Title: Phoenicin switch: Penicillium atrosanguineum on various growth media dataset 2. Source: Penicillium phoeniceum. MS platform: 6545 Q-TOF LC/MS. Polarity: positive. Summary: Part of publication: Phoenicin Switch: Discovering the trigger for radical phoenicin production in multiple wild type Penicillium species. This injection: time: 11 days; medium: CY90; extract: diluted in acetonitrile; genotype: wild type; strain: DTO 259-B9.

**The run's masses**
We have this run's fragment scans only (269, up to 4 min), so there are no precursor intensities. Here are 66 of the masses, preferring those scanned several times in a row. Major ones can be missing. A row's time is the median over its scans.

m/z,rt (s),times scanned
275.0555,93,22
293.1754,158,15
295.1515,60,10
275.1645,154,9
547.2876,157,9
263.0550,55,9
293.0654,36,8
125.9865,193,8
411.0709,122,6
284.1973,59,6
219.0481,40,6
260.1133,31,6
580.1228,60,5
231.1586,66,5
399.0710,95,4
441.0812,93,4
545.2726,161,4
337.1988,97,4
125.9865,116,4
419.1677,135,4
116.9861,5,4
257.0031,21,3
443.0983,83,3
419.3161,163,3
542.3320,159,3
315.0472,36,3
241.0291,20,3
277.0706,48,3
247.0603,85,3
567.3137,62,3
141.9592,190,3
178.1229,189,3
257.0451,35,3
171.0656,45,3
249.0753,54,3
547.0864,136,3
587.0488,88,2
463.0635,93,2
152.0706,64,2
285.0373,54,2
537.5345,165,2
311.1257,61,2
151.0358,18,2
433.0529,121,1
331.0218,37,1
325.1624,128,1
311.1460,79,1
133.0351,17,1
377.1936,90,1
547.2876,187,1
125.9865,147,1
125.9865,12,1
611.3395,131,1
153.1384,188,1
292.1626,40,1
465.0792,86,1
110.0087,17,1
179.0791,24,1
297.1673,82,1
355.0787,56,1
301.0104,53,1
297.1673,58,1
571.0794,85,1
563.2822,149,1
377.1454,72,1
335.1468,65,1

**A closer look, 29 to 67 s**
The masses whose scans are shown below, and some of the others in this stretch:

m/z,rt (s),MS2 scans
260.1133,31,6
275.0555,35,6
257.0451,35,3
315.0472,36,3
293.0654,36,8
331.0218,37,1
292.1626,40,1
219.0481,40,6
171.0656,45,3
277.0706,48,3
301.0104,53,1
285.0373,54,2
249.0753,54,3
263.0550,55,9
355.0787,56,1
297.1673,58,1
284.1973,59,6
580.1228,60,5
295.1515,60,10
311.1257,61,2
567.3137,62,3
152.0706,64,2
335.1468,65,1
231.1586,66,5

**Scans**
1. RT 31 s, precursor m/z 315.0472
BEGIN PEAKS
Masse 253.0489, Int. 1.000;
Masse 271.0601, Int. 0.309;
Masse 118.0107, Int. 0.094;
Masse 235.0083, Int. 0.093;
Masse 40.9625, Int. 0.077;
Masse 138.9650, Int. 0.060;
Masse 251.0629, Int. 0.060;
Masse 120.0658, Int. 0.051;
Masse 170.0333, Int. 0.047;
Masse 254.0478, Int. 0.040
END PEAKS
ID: Likely formula C14H12O7 ([M+Na]+, ion C14H12NaO7+). This ion alone may not settle the call. Estimated probability 0.92.
Assigned peaks:
  m/z 271.0601 C13H12NaO5+ loss of CO2
  m/z 253.0489 C13H10NaO4+ loss of CH2O3
  m/z 138.9650 C3NaO5+ loss of C11H12O2

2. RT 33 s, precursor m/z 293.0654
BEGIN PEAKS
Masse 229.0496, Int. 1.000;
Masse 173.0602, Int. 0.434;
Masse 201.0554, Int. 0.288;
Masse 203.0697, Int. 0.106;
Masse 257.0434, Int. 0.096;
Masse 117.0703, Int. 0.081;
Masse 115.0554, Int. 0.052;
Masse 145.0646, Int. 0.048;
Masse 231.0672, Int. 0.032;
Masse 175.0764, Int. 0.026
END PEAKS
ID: Comes out with scan 1, and the two masses fit one molecule, C14H12O7, as [M+Na]+ there and [M+H]+ here. So this ion is probably C14H13O7+.
Assigned peaks:
  m/z 257.0434 C14H9O5+ loss of 2 H2O
  m/z 229.0496 C13H9O4+ loss of CH2O2 + H2O
  m/z 203.0697 C12H11O3+ loss of C2H2O4
  m/z 201.0554 C12H9O3+ loss of C2H4O4
  m/z 173.0602 C11H9O2+ loss of C3H4O5
  m/z 145.0646 C10H9O+ loss of C4H4O6
  m/z 117.0703 C9H9+ loss of C5H4O7
  m/z 115.0554 C9H7+ loss of C5H6O7

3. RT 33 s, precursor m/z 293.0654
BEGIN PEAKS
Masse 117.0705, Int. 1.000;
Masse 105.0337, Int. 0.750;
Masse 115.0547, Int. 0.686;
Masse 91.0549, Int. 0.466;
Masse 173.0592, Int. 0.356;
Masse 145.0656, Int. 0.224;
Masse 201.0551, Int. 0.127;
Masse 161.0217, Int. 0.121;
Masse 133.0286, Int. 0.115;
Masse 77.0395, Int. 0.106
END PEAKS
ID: Elutes with scan 1, and together they fit one molecule, C14H12O7, as [M+Na]+ there and [M+H]+ here. So this ion is probably C14H13O7+.
Assigned peaks:
  m/z 201.0551 C12H9O3+ loss of C2H4O4
  m/z 173.0592 C11H9O2+ loss of C3H4O5
  m/z 161.0217 C9H5O3+ loss of C5H8O4
  m/z 145.0656 C10H9O+ loss of C4H4O6
  m/z 133.0286 C8H5O2+ loss of C6H8O5
  m/z 117.0705 C9H9+ loss of C5H4O7
  m/z 115.0547 C9H7+ loss of C5H6O7
  m/z 105.0337 C7H5O+ loss of C7H8O6
  m/z 91.0549 C7H7+
  m/z 77.0395 C6H5+

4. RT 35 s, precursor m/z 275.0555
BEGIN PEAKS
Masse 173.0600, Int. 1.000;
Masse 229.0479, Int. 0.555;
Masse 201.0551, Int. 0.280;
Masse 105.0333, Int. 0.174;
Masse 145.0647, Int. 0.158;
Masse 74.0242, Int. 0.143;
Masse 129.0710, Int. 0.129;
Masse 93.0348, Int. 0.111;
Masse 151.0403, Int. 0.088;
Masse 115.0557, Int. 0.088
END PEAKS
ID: Likely formula C14H10O6 ([M+H]+, ion C14H11O6+). Estimated probability 0.79.
Assigned peaks:
  m/z 229.0479 C13H9O4+ loss of CH2O2
  m/z 201.0551 C12H9O3+ loss of C2H2O3
  m/z 173.0600 C11H9O2+ loss of C3H2O4
  m/z 151.0403 C8H7O3+ loss of C6H4O3
  m/z 145.0647 C10H9O+ loss of C4H2O5
  m/z 129.0710 C10H9+ loss of C4H2O6
  m/z 115.0557 C9H7+ loss of C5H4O6
  m/z 105.0333 C7H5O+ loss of C7H6O5
  m/z 93.0348 C6H5O+ loss of C8H6O5

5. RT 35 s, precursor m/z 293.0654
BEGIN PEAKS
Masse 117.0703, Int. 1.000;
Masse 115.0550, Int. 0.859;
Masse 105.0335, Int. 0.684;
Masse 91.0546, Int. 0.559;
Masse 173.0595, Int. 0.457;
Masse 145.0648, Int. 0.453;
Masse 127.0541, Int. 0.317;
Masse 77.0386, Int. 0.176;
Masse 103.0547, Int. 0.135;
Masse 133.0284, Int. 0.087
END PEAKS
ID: Elutes with scan 1, and together they fit one molecule, C14H12O7, as [M+Na]+ there and [M+H]+ here. That would make the ion C14H13O7+.
Assigned peaks:
  m/z 173.0595 C11H9O2+ loss of C3H4O5
  m/z 145.0648 C10H9O+ loss of C4H4O6
  m/z 133.0284 C8H5O2+ loss of C6H8O5
  m/z 127.0541 C10H7+ loss of C4H6O7
  m/z 117.0703 C9H9+ loss of C5H4O7
  m/z 115.0550 C9H7+ loss of C5H6O7
  m/z 105.0335 C7H5O+ loss of C7H8O6
  m/z 103.0547 C8H7+ loss of C6H6O7
  m/z 91.0546 C7H7+
  m/z 77.0386 C6H5+

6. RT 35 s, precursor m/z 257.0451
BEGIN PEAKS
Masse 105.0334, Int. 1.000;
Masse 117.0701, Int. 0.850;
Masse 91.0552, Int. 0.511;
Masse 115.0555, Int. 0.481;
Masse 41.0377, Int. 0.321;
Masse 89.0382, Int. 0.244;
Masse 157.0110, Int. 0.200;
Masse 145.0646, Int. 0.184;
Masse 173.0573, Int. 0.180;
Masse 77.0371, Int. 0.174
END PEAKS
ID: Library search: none. Candidate ion formulas, none certain: C14H9O5+, score 0.85; C11H13O5S+, score 0.12. The first would be C14H8O5 as [M+H]+. Assuming C14H9O5+: fragment formulas: 173.0573 C11H9O2+, 157.0110 C6H5O5+, 105.0334 C7H5O+, 89.0382 C7H5+, 77.0371 C6H5+.

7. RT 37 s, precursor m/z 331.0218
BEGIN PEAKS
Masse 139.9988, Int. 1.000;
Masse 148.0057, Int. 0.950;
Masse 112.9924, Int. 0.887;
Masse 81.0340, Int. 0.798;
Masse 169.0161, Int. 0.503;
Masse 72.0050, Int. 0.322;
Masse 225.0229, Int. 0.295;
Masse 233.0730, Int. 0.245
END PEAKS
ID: Elutes with scan 1, and the two masses fit one molecule, C14H12O7, as [M+Na]+ there and [M+K]+ here. That would make the ion C14H12KO7+.

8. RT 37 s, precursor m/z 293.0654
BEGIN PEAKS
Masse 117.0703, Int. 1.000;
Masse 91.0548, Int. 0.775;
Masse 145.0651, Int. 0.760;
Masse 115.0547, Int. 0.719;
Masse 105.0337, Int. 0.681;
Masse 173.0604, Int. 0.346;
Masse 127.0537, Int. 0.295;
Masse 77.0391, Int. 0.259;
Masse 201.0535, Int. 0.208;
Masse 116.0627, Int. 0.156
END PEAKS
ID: Elutes with scan 1, and the two masses fit one molecule, C14H12O7, as [M+Na]+ there and [M+H]+ here. That would make the ion C14H13O7+.
Assigned peaks:
  m/z 201.0535 C12H9O3+ loss of C2H4O4
  m/z 173.0604 C11H9O2+ loss of C3H4O5
  m/z 145.0651 C10H9O+ loss of C4H4O6
  m/z 127.0537 C10H7+ loss of C4H6O7
  m/z 117.0703 C9H9+ loss of C5H4O7
  m/z 115.0547 C9H7+ loss of C5H6O7
  m/z 105.0337 C7H5O+ loss of C7H8O6
  m/z 91.0548 C7H7+
  m/z 77.0391 C6H5+

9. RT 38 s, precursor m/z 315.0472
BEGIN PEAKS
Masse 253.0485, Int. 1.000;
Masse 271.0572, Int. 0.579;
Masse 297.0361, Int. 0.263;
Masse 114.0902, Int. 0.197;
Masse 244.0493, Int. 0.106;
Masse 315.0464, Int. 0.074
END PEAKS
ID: Likely formula C14H12O7 ([M+Na]+, ion C14H12NaO7+). This ion alone may not settle the call. Estimated probability 0.92.
Assigned peaks:
  m/z 315.0464 C14H12NaO7+ precursor
  m/z 297.0361 C14H10NaO6+ loss of H2O
  m/z 271.0572 C13H12NaO5+ loss of CO2
  m/z 253.0485 C13H10NaO4+ loss of CH2O3

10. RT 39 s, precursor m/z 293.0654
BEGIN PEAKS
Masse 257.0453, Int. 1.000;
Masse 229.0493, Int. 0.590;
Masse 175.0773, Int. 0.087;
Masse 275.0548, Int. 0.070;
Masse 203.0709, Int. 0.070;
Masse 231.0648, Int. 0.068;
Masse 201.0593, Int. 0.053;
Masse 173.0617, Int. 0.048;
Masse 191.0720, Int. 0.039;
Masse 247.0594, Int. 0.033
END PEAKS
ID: Comes out with scan 1, and together they fit one molecule, C14H12O7, as [M+Na]+ there and [M+H]+ here. That would make the ion C14H13O7+.
Assigned peaks:
  m/z 275.0548 C14H11O6+ loss of H2O
  m/z 257.0453 C14H9O5+ loss of 2 H2O
  m/z 231.0648 C13H11O4+ loss of CH2O3
  m/z 229.0493 C13H9O4+ loss of CH2O2 + H2O
  m/z 203.0709 C12H11O3+ loss of C2H2O4

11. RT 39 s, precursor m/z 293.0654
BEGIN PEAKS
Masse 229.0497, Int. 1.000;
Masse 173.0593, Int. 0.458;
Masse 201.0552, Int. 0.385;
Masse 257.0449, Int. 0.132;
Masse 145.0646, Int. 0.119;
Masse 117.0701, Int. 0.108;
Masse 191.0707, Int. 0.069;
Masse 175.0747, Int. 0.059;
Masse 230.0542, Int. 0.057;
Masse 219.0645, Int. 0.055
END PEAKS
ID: Comes out with scan 1, and together they fit one molecule, C14H12O7, as [M+Na]+ there and [M+H]+ here. That would make the ion C14H13O7+.
Assigned peaks:
  m/z 257.0449 C14H9O5+ loss of 2 H2O
  m/z 229.0497 C13H9O4+ loss of CH2O2 + H2O
  m/z 219.0645 C12H11O4+ loss of C2H2O3
  m/z 201.0552 C12H9O3+ loss of C2H4O4
  m/z 191.0707 C11H11O3+ loss of C3H2O4
  m/z 175.0747 C11H11O2+ loss of C3H2O5
  m/z 173.0593 C11H9O2+ loss of C3H4O5
  m/z 145.0646 C10H9O+ loss of C4H4O6
  m/z 117.0701 C9H9+ loss of C5H4O7

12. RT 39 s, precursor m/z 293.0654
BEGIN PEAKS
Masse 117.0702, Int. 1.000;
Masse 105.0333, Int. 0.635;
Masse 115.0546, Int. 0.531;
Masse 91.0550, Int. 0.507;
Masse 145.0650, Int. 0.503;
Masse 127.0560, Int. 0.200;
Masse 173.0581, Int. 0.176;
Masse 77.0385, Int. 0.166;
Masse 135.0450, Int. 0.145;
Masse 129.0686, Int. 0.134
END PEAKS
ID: Comes out with scan 1, and together they fit one molecule, C14H12O7, as [M+Na]+ there and [M+H]+ here. So this ion is probably C14H13O7+.
Assigned peaks:
  m/z 173.0581 C11H9O2+ loss of C3H4O5
  m/z 145.0650 C10H9O+ loss of C4H4O6
  m/z 135.0450 C8H7O2+ loss of C6H6O5
  m/z 129.0686 C10H9+ loss of C4H4O7
  m/z 117.0702 C9H9+ loss of C5H4O7
  m/z 115.0546 C9H7+ loss of C5H6O7
  m/z 105.0333 C7H5O+ loss of C7H8O6
  m/z 91.0550 C7H7+
  m/z 77.0385 C6H5+

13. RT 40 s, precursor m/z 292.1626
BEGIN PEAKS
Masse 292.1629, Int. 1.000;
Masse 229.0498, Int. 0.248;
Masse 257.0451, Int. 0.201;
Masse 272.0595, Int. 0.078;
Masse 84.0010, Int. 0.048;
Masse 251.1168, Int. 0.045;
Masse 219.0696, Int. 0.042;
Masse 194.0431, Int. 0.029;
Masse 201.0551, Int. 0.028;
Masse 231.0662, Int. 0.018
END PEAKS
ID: Composition C13H23N3NaO3+; not identified further. This ion alone may not settle the call.

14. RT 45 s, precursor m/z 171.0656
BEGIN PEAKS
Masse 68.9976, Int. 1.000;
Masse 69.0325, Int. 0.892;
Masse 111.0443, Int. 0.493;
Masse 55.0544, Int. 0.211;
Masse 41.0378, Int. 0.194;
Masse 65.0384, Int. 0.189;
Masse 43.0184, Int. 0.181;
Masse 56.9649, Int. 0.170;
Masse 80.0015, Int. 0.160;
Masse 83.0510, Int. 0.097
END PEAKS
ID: Likely formula C8H10O4 ([M+H]+, ion C8H11O4+). Estimated probability 0.87.
Candidates for C8H10O4 [M+H]+, with the chance of each:
  0.06 [(1E,3E)-4-acetyloxybuta-1,3-dienyl] acetate, CC(=O)OC=CC=COC(C)=O
  0.05 4-acetyloxybut-2-ynyl acetate, CC(=O)OCC#CCOC(C)=O
  0.04 (5-methyl-2-methylidene-1,3-dioxol-4-yl)methyl acetate, C=C1OC(C)=C(COC(C)=O)O1
  0.04 (5-methylidene-2-oxooxan-4-yl) acetate, C=C1COC(=O)CC1OC(C)=O
  0.81 other
Assigned peaks:
  m/z 111.0443 C6H7O2+ loss of C2H4O2
  m/z 69.0325 C4H5O+ loss of C4H6O3
  m/z 68.9976 C3HO2+ loss of C5H10O2
  m/z 65.0384 C5H5+ loss of C3H6O4
  m/z 55.0544 C4H7+ loss of C4H4O4
  m/z 43.0184 C2H3O+ loss of C6H8O3
  m/z 41.0378 C3H5+ loss of C5H6O4

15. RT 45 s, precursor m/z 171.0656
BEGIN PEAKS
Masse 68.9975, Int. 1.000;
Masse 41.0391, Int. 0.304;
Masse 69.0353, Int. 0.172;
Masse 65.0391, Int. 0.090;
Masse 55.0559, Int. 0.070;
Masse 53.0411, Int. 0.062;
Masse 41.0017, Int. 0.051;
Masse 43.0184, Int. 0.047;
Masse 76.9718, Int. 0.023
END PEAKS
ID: Likely formula C8H10O4 ([M+H]+, ion C8H11O4+). Estimated probability 0.93.
Candidates for C8H10O4 [M+H]+, with the chance of each:
  0.07 methyl 4-cyclopropyl-2,4-dioxobutanoate, COC(=O)C(=O)CC(=O)C1CC1
  0.05 methyl 2-hydroxy-4-oxocyclohex-2-ene-1-carboxylate, COC(=O)C1CCC(=O)C=C1O
  0.03 methyl 2,6-dioxocyclohexane-1-carboxylate, COC(=O)C1C(=O)CCCC1=O
  0.85 other
Assigned peaks:
  m/z 68.9975 C3HO2+ loss of C5H10O2
  m/z 65.0391 C5H5+ loss of C3H6O4
  m/z 55.0559 C4H7+ loss of C4H4O4
  m/z 43.0184 C2H3O+ loss of C6H8O3
  m/z 41.0391 C3H5+ loss of C5H6O4
  m/z 41.0017 C2HO+ loss of C6H10O3

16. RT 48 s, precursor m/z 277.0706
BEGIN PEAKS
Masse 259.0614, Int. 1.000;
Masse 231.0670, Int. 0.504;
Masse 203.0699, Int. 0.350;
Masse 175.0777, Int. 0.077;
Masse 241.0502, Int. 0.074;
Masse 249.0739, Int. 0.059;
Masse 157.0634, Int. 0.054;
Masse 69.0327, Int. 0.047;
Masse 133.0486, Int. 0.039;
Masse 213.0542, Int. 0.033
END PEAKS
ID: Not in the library, but it fragments like Oxyresveratrol (Oc1cc(O)cc(C=Cc2ccc(O)cc2O)c1) offset by +31.9898 = +O2. Ion C14H13O6+, neutral C14H12O6. Suggests two more oxygens. The link is tentative.
Assigned peaks:
  m/z 259.0614 C14H11O5+ loss of H2O
  m/z 249.0739 C13H13O5+ loss of CO
  m/z 241.0502 C14H9O4+ loss of 2 H2O
  m/z 231.0670 C13H11O4+ loss of CH2O2
  m/z 213.0542 C13H9O3+ loss of CH2O2 + H2O
  m/z 203.0699 C12H11O3+ loss of C2H2O3
  m/z 157.0634 C11H9O+ loss of C3H4O5

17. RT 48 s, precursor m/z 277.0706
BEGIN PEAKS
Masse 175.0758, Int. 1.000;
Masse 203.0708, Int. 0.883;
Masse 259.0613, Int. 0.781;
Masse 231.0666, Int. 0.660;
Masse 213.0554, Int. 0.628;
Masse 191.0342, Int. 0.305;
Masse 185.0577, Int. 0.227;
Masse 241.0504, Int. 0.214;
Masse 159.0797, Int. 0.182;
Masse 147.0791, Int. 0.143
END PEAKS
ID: Likely formula C14H12O6 ([M+H]+, ion C14H13O6+). Estimated probability 0.96.
Assigned peaks:
  m/z 259.0613 C14H11O5+ loss of H2O
  m/z 241.0504 C14H9O4+ loss of 2 H2O
  m/z 231.0666 C13H11O4+ loss of CH2O2
  m/z 213.0554 C13H9O3+ loss of CH2O2 + H2O
  m/z 203.0708 C12H11O3+ loss of C2H2O3
  m/z 191.0342 C10H7O4+ loss of C4H6O2
  m/z 185.0577 C12H9O2+ loss of C2H4O4
  m/z 175.0758 C11H11O2+ loss of C3H2O4
  m/z 159.0797 C11H11O+ loss of C3H2O5
  m/z 147.0791 C10H11O+ loss of C4H2O5

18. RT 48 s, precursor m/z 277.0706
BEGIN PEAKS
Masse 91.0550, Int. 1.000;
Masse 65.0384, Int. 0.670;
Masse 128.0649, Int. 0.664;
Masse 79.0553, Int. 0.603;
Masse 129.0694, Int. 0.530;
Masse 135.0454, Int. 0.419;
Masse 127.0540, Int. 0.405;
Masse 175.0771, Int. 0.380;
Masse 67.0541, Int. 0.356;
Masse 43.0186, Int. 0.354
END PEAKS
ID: Ion formula probably C14H13O6+. Estimated probability 0.78.
Assigned peaks:
  m/z 135.0454 C8H7O2+ loss of C6H6O4
  m/z 129.0694 C10H9+ loss of C4H4O6
  m/z 127.0540 C10H7+ loss of C4H6O6
  m/z 91.0550 C7H7+ loss of C7H6O6
  m/z 79.0553 C6H7+ loss of C8H6O6
  m/z 67.0541 C5H7+
  m/z 65.0384 C5H5+
  m/z 43.0186 C2H3O+

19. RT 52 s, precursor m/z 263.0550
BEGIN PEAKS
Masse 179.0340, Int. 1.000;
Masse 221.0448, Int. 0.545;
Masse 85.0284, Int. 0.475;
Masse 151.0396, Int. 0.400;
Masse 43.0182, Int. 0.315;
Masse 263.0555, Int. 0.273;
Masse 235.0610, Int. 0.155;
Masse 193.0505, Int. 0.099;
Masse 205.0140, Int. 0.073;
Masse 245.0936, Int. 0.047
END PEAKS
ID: Likely formula C13H10O6 ([M+H]+, ion C13H11O6+). Estimated probability 0.91.
Candidates for C13H10O6 [M+H]+, with the chance of each:
  0.34 CC1=CC(=O)C(=Cc2c(O)cc(C)oc2=O)C(=O)O1
  0.06 Erubescenschromone A, CC1=CC(=O)C2(COc3cc(O)c(O)cc3C2=O)O1
  0.60 other
Assigned peaks:
  m/z 263.0555 C13H11O6+ precursor
  m/z 235.0610 C12H11O5+ loss of CO
  m/z 221.0448 C11H9O5+ loss of C2H2O
  m/z 193.0505 C10H9O4+ loss of C3H2O2
  m/z 179.0340 C9H7O4+ loss of C4H4O2
  m/z 151.0396 C8H7O3+ loss of C5H4O3
  m/z 85.0284 C4H5O2+ loss of C9H6O4
  m/z 43.0182 C2H3O+

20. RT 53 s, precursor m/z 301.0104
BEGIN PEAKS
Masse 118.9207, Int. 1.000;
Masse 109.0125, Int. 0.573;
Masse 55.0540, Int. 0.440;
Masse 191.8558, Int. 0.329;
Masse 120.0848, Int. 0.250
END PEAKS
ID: Comes out with scan 19, and the two masses fit one molecule, C13H10O6, as [M+H]+ there and [M+K]+ here. So this ion is probably C13H10KO6+.

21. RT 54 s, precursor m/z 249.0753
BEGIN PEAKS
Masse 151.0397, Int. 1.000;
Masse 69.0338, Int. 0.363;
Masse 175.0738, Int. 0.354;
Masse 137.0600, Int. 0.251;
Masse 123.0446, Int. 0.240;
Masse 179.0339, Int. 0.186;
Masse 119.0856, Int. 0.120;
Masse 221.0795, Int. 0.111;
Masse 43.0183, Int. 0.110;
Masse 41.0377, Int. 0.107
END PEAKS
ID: Ion formula probably C13H13O5+. Estimated probability 0.81.
Assigned peaks:
  m/z 221.0795 C12H13O4+ loss of CO
  m/z 179.0339 C9H7O4+ loss of C4H6O
  m/z 175.0738 C11H11O2+ loss of C2H2O3
  m/z 151.0397 C8H7O3+ loss of C5H6O2
  m/z 137.0600 C8H9O2+ loss of C5H4O3
  m/z 123.0446 C7H7O2+ loss of C6H6O3
  m/z 119.0856 C9H11+ loss of C4H2O5
  m/z 69.0338 C4H5O+ loss of C9H8O4
  m/z 43.0183 C2H3O+
  m/z 41.0377 C3H5+

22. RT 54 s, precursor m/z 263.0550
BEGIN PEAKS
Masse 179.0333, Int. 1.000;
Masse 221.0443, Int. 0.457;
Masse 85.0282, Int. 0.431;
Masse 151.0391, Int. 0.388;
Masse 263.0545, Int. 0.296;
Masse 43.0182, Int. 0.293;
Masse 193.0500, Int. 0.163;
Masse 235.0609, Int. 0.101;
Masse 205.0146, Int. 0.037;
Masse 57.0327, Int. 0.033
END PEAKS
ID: Likely formula C13H10O6 ([M+H]+, ion C13H11O6+). Estimated probability 0.91.
Candidates for C13H10O6 [M+H]+, with the chance of each:
  0.34 CC1=CC(=O)C(=Cc2c(O)cc(C)oc2=O)C(=O)O1
  0.06 Erubescenschromone A, CC1=CC(=O)C2(COc3cc(O)c(O)cc3C2=O)O1
  0.60 other
Assigned peaks:
  m/z 263.0545 C13H11O6+ precursor
  m/z 235.0609 C12H11O5+ loss of CO
  m/z 221.0443 C11H9O5+ loss of C2H2O
  m/z 193.0500 C10H9O4+ loss of C3H2O2
  m/z 179.0333 C9H7O4+ loss of C4H4O2
  m/z 151.0391 C8H7O3+ loss of C5H4O3
  m/z 85.0282 C4H5O2+ loss of C9H6O4
  m/z 43.0182 C2H3O+

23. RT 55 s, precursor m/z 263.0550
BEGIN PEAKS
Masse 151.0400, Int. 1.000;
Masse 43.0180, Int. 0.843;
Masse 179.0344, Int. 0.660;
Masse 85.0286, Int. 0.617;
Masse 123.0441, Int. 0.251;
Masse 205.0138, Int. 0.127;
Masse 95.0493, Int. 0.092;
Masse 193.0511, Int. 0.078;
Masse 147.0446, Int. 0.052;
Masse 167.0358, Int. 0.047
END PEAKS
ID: Likely formula C13H10O6 ([M+H]+, ion C13H11O6+). Estimated probability 0.86.
Candidates for C13H10O6 [M+H]+, with the chance of each:
  0.24 CC1=CC(=O)C(=Cc2c(O)cc(C)oc2=O)C(=O)O1
  0.05 Erubescenschromone A, CC1=CC(=O)C2(COc3cc(O)c(O)cc3C2=O)O1
  0.71 other
Assigned peaks:
  m/z 193.0511 C10H9O4+ loss of C3H2O2
  m/z 179.0344 C9H7O4+ loss of C4H4O2
  m/z 151.0400 C8H7O3+ loss of C5H4O3
  m/z 147.0446 C9H7O2+ loss of C4H4O4
  m/z 123.0441 C7H7O2+ loss of C6H4O4
  m/z 95.0493 C6H7O+ loss of C7H4O5
  m/z 85.0286 C4H5O2+ loss of C9H6O4
  m/z 43.0180 C2H3O+

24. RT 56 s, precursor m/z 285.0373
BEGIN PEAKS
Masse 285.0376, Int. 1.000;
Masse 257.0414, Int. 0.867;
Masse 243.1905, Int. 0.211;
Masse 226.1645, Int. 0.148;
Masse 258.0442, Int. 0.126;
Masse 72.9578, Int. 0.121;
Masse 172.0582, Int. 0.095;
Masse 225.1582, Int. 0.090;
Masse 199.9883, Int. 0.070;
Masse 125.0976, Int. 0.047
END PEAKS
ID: Elutes with scan 19, and together they fit one molecule, C13H10O6, as [M+H]+ there and [M+Na]+ here. That would make the ion C13H10NaO6+.
Assigned peaks:
  m/z 285.0376 C13H10NaO6+ precursor
  m/z 257.0414 C12H10NaO5+ loss of CO

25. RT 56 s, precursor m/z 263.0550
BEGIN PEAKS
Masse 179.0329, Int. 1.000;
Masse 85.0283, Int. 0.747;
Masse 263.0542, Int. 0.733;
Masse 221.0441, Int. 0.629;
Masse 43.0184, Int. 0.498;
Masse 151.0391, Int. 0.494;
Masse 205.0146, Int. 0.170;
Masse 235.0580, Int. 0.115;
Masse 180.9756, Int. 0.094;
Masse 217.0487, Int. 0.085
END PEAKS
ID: Likely formula C13H10O6 ([M+H]+, ion C13H11O6+). Estimated probability 0.91.
Candidates for C13H10O6 [M+H]+, with the chance of each:
  0.34 CC1=CC(=O)C(=Cc2c(O)cc(C)oc2=O)C(=O)O1
  0.06 Erubescenschromone A, CC1=CC(=O)C2(COc3cc(O)c(O)cc3C2=O)O1
  0.60 other
Assigned peaks:
  m/z 263.0542 C13H11O6+ precursor
  m/z 235.0580 C12H11O5+ loss of CO
  m/z 221.0441 C11H9O5+ loss of C2H2O
  m/z 217.0487 C12H9O4+ loss of CH2O2
  m/z 179.0329 C9H7O4+ loss of C4H4O2
  m/z 151.0391 C8H7O3+ loss of C5H4O3
  m/z 85.0283 C4H5O2+ loss of C9H6O4
  m/z 43.0184 C2H3O+

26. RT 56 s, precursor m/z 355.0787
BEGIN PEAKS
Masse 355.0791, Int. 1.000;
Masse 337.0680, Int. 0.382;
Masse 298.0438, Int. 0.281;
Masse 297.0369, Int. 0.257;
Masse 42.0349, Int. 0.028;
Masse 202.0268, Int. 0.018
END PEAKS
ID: Ion formula probably C19H15O7+. Estimated probability 0.52.
Assigned peaks:
  m/z 355.0791 C19H15O7+ precursor
  m/z 337.0680 C19H13O6+ loss of H2O
  m/z 297.0369 C16H9O6+ loss of C3H6O

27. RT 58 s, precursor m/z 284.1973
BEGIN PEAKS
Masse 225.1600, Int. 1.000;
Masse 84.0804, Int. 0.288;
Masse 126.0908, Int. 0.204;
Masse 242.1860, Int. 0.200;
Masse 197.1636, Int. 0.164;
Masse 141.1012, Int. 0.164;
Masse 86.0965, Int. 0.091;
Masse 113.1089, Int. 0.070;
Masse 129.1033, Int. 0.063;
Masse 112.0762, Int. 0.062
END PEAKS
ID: Likely formula C14H25N3O3 ([M+H]+, ion C14H26N3O3+). Estimated probability 0.71.
Candidates for C14H25N3O3 [M+H]+, with the chance of each:
  0.13 CC(=O)NCCCCC1NC(=O)C(CC(C)C)NC1=O (in silico)
  0.87 other
Assigned peaks:
  m/z 242.1860 C12H24N3O2+ loss of C2H2O
  m/z 225.1600 C12H21N2O2+ loss of C2H5NO
  m/z 197.1636 C11H21N2O+ loss of C3H5NO2
  m/z 141.1012 C7H13N2O+ loss of C7H13NO2
  m/z 129.1033 C6H13N2O+ loss of C8H13NO2
  m/z 126.0908 C7H12NO+ loss of C7H14N2O2
  m/z 113.1089 C6H13N2+ loss of C8H13NO3
  m/z 112.0762 C6H10NO+ loss of C8H16N2O2
  m/z 86.0965 C5H12N+ loss of C9H14N2O3
  m/z 84.0804 C5H10N+

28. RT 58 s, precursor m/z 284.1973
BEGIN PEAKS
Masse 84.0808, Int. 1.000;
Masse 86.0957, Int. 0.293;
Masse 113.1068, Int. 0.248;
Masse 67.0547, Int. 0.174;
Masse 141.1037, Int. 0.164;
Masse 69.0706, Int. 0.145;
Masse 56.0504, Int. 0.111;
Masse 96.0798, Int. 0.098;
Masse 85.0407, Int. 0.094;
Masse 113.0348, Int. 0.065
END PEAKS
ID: Composition C14H26N3O3+; not identified further. This scan alone may not settle the call. Estimated probability 0.97.
Candidates for C14H25N3O3 [M+H]+, with the chance of each:
  0.12 CC(=O)NCCCCC1NC(=O)C(CC(C)C)NC1=O (in silico)
  0.88 other
Assigned peaks:
  m/z 141.1037 C7H13N2O+ loss of C7H13NO2
  m/z 113.1068 C6H13N2+ loss of C8H13NO3
  m/z 113.0348 C4H5N2O2+ loss of C10H21NO
  m/z 96.0798 C6H10N+ loss of C8H16N2O3
  m/z 86.0957 C5H12N+ loss of C9H14N2O3
  m/z 85.0407 C3H5N2O+ loss of C11H21NO2
  m/z 84.0808 C5H10N+
  m/z 69.0706 C5H9+
  m/z 67.0547 C5H7+
  m/z 56.0504 C3H6N+

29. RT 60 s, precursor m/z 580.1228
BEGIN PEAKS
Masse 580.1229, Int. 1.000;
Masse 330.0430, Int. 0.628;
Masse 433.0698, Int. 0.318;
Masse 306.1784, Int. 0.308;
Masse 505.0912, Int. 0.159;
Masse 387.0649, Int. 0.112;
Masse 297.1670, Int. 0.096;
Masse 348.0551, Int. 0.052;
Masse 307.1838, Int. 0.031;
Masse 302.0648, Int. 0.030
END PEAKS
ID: Ion formula probably C24H26N3O12S+. This scan alone may not settle the call. Estimated probability 0.72.
Assigned peaks:
  m/z 580.1229 C24H26N3O12S+ precursor
  m/z 505.0912 C22H21N2O10S+ loss of C2H5NO2

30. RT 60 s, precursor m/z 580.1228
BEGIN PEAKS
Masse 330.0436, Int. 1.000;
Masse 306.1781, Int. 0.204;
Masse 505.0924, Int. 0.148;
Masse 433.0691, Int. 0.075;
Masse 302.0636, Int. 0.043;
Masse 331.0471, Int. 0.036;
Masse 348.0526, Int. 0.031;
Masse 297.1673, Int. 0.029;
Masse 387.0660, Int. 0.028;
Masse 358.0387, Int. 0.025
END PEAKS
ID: Ion formula probably C24H26N3O12S+. This scan alone may not settle the call. Estimated probability 0.72.
Assigned peaks:
  m/z 505.0924 C22H21N2O10S+ loss of C2H5NO2

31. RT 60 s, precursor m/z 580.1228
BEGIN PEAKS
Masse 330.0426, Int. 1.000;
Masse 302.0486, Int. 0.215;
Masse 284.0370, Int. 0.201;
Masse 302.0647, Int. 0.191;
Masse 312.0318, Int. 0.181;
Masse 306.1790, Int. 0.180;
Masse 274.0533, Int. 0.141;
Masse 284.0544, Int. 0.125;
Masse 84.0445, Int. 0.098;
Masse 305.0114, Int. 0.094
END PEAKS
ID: Ion formula probably C24H26N3O12S+. Estimated probability 0.74.
Assigned peaks:
  m/z 84.0445 C4H6NO+

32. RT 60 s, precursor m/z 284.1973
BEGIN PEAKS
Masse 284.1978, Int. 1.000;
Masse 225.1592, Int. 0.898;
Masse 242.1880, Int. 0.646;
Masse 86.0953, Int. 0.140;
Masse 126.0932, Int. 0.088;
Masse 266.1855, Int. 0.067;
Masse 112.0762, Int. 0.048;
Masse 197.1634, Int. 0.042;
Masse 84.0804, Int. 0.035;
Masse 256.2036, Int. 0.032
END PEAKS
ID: Likely formula C14H25N3O3 ([M+H]+, ion C14H26N3O3+). Estimated probability 0.73.
Candidates for C14H25N3O3 [M+H]+, with the chance of each:
  0.13 CC(=O)NCCCCC1NC(=O)C(CC(C)C)NC1=O (in silico)
  0.87 other
Assigned peaks:
  m/z 284.1978 C14H26N3O3+ precursor
  m/z 266.1855 C14H24N3O2+ loss of H2O
  m/z 242.1880 C12H24N3O2+ loss of C2H2O
  m/z 225.1592 C12H21N2O2+ loss of C2H5NO
  m/z 197.1634 C11H21N2O+ loss of C3H5NO2
  m/z 112.0762 C6H10NO+ loss of C8H16N2O2
  m/z 86.0953 C5H12N+ loss of C9H14N2O3

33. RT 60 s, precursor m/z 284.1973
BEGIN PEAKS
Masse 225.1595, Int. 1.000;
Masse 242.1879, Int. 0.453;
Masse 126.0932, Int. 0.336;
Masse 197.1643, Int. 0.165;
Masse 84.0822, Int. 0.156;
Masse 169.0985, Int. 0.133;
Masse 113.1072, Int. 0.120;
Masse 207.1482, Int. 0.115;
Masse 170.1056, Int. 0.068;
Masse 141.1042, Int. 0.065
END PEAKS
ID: Likely formula C14H25N3O3 ([M+H]+, ion C14H26N3O3+). Estimated probability 0.71.
Candidates for C14H25N3O3 [M+H]+, with the chance of each:
  0.13 CC(=O)NCCCCC1NC(=O)C(CC(C)C)NC1=O (in silico)
  0.87 other
Assigned peaks:
  m/z 242.1879 C12H24N3O2+ loss of C2H2O
  m/z 225.1595 C12H21N2O2+ loss of C2H5NO
  m/z 207.1482 C12H19N2O+ loss of C2H7NO2
  m/z 197.1643 C11H21N2O+ loss of C3H5NO2
  m/z 169.0985 C8H13N2O2+ loss of C6H13NO
  m/z 113.1072 C6H13N2+ loss of C8H13NO3
  m/z 84.0822 C5H10N+

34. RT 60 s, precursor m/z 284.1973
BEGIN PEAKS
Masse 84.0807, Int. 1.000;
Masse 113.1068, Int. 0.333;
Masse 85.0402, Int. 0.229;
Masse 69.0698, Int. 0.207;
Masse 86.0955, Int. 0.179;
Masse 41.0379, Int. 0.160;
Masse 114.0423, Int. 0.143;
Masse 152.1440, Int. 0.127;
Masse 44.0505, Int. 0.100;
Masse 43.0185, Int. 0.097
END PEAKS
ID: Composition C14H26N3O3+; not identified further. This scan alone may not settle the call. Estimated probability 0.97.
Candidates for C14H25N3O3 [M+H]+, with the chance of each:
  0.12 CC(=O)NCCCCC1NC(=O)C(CC(C)C)NC1=O (in silico)
  0.88 other
Assigned peaks:
  m/z 152.1440 C10H18N+ loss of C4H8N2O3
  m/z 113.1068 C6H13N2+ loss of C8H13NO3
  m/z 86.0955 C5H12N+ loss of C9H14N2O3
  m/z 85.0402 C3H5N2O+ loss of C11H21NO2
  m/z 84.0807 C5H10N+
  m/z 69.0698 C5H9+
  m/z 44.0505 C2H6N+
  m/z 43.0185 C2H3O+
  m/z 41.0379 C3H5+

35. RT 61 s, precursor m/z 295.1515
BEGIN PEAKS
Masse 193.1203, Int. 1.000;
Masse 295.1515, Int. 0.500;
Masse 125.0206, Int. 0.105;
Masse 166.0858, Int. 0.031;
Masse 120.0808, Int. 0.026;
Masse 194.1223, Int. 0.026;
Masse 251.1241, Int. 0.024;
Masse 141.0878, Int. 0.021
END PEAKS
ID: Ion formula probably C11H23N2O7+. This spectrum alone may not be enough to confirm it. Some main peaks are unassigned, so the spectrum may be mixed.

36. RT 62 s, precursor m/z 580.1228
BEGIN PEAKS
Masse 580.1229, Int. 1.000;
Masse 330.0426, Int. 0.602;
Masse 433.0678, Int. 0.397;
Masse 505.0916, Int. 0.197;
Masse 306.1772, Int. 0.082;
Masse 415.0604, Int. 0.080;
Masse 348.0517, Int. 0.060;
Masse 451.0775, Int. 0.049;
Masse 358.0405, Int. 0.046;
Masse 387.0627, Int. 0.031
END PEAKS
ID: Ion formula probably C24H26N3O12S+. This scan alone may not settle the call. Estimated probability 0.72.
Assigned peaks:
  m/z 580.1229 C24H26N3O12S+ precursor
  m/z 505.0916 C22H21N2O10S+ loss of C2H5NO2

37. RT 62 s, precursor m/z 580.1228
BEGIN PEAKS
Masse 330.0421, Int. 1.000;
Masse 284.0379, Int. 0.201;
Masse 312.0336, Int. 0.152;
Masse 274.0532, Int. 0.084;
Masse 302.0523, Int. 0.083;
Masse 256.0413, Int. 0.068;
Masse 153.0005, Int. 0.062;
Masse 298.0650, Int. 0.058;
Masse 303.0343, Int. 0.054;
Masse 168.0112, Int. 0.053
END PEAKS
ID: Ion formula probably C24H26N3O12S+. Estimated probability 0.74.
Assigned peaks:
  m/z 168.0112 C7H6NO2S+
  m/z 153.0005 C7H5O2S+

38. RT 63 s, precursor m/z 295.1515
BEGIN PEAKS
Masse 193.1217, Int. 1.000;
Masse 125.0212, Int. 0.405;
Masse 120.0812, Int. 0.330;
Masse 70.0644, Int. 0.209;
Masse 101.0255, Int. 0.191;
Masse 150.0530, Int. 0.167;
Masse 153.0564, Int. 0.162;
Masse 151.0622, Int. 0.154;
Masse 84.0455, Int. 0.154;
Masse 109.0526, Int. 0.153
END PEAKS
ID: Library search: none. No confident formula. Fragments with one fitting formula: 84.0455 C4H6NO+, 70.0644 C4H8N+.

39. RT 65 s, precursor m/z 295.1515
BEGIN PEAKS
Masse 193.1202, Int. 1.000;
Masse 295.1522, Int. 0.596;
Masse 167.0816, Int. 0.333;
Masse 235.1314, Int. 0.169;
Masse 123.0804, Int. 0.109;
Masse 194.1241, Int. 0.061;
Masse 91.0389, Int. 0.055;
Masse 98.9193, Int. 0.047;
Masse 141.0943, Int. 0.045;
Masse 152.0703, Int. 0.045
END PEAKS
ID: Ion formula probably C14H24NaO5+. This spectrum alone may not be enough to confirm it. Estimated probability 0.63.
Candidates for C14H24O5 [M+Na]+, with the chance of each:
  0.17 CC(=O)OC1CC(C(C)(C)O)C(OC(C)=O)CC1C
  0.03 CC(=O)OCC(C)C1OCC(OC(C)=O)C(C)C1C
  0.03 CCC1(C(C)C)OC(OC(C)=O)C(OC(C)=O)C1C
  0.77 other
Assigned peaks:
  m/z 295.1522 C14H24NaO5+ precursor
  m/z 123.0804 C8H11O+ loss of C6H13NaO4
  m/z 91.0389 C3H7O3+

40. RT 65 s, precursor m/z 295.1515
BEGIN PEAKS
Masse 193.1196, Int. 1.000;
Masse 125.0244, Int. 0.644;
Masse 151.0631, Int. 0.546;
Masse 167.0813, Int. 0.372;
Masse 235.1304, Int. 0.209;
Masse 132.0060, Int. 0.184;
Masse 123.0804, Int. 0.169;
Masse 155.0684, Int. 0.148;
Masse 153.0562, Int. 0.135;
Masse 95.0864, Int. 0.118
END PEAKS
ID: Ion formula probably C14H24NaO5+. This spectrum alone may not be enough to confirm it. Estimated probability 0.62.
Candidates for C14H24O5 [M+Na]+, with the chance of each:
  0.17 CC(=O)OC1CC(C(C)(C)O)C(OC(C)=O)CC1C
  0.03 CC(=O)OCC(C)C1OCC(OC(C)=O)C(C)C1C
  0.03 CCC1(C(C)C)OC(OC(C)=O)C(OC(C)=O)C1C
  0.77 other
Assigned peaks:
  m/z 235.1304 C12H20NaO3+ loss of C2H4O2
  m/z 125.0244 C6H5O3+
  m/z 123.0804 C8H11O+ loss of C6H13NaO4
  m/z 95.0864 C7H11+

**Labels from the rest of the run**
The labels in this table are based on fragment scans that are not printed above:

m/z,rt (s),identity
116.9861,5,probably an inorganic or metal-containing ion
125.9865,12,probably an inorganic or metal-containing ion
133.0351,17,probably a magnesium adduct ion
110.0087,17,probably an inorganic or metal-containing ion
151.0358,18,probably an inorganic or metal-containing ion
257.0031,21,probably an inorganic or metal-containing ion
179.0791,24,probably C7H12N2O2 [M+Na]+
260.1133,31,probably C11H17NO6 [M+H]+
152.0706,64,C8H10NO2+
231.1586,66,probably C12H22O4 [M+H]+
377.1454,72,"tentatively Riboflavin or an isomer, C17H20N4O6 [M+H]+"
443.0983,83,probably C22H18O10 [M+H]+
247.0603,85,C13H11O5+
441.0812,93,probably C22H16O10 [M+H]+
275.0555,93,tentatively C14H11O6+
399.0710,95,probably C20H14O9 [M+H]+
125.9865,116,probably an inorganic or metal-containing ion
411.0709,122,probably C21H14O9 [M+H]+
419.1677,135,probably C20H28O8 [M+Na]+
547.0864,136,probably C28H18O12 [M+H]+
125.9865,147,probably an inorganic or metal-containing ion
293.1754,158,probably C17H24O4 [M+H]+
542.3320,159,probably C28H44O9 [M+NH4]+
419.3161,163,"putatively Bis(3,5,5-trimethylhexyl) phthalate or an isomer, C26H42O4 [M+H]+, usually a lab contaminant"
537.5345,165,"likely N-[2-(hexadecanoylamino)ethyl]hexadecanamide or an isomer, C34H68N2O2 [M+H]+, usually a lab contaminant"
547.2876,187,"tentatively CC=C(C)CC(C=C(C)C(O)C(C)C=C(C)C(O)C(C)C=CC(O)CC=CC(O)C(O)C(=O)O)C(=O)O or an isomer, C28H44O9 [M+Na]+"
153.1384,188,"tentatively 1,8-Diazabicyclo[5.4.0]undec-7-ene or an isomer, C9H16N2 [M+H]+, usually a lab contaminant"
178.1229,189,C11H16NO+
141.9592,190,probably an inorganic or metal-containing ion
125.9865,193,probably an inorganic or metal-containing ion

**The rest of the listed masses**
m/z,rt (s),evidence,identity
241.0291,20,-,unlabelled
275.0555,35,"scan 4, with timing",probably [M+H-H2O]+ of the molecule that gives 293.0654 (C14H12O7)
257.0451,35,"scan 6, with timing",probably [M+H-2H2O]+ of the molecule that gives 293.0654 (C14H12O7)
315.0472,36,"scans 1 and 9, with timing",probably [M+Na]+ of the molecule that gives 293.0654 (C14H12O7)
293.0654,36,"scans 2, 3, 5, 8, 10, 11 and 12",probably C14H12O7 [M+H]+
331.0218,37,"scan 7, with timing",probably [M+K]+ of the molecule that gives 293.0654 (C14H12O7)
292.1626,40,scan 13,probably C13H23N3NaO3+
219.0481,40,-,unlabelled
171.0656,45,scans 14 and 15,probably C8H10O4 [M+H]+
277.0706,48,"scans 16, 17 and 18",probably C14H12O6 [M+H]+
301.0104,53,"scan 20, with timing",probably [M+K]+ of the molecule that gives 263.0550 (C13H10O6)
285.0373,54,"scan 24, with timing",probably [M+Na]+ of the molecule that gives 263.0550 (C13H10O6)
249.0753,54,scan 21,tentatively C13H13O5+
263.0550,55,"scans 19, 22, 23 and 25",probably C13H10O6 [M+H]+
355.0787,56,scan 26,tentatively C19H15O7+
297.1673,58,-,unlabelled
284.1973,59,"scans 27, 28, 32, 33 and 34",probably C14H25N3O3 [M+H]+
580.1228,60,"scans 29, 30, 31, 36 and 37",tentatively C24H26N3O12S+
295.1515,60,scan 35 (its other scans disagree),tentatively C11H23N2O7+ (the spectrum may be mixed)
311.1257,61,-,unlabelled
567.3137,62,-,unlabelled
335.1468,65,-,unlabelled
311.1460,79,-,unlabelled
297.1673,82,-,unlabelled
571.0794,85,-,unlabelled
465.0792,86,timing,probably [M+Na]+ of the molecule that gives 443.0983 (C22H18O10)
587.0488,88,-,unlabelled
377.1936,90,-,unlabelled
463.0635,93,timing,probably [M+Na]+ of the molecule that gives 441.0812 (C22H16O10)
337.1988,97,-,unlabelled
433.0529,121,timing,probably [M+Na]+ of the molecule that gives 411.0709 (C21H14O9)
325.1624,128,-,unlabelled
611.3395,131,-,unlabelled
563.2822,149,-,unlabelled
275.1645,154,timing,probably [M+H-H2O]+ of the molecule that gives 293.1754 (C17H24O4)
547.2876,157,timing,probably [M+Na]+ of the molecule that gives 542.3320 (C28H44O9)
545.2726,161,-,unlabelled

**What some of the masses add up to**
- At 36 s, 5 masses probably come from one molecule, C14H12O7: 293.0654 [M+H]+, 315.0472 [M+Na]+, 331.0218 [M+K]+, 275.0555 [M+H-H2O]+ and 257.0451 [M+H-2H2O]+.
- At 55 s, 3 masses probably come from one molecule, C13H10O6: 263.0550 [M+H]+, 285.0373 [M+Na]+ and 301.0104 [M+K]+.
- At 83 s, 2 masses probably come from one molecule, C22H18O10: 443.0983 [M+H]+ and 465.0792 [M+Na]+.
- At 93 s, 2 masses probably come from one molecule, C22H16O10: 441.0812 [M+H]+ and 463.0635 [M+Na]+.
- At 122 s, 2 masses probably come from one molecule, C21H14O9: 411.0709 [M+H]+ and 433.0529 [M+Na]+.
- At 158 s, 2 masses probably come from one molecule, C17H24O4: 293.1754 [M+H]+ and 275.1645 [M+H-H2O]+.
- At 159 s, 2 masses probably come from one molecule, C28H44O9: 542.3320 [M+NH4]+ and 547.2876 [M+Na]+.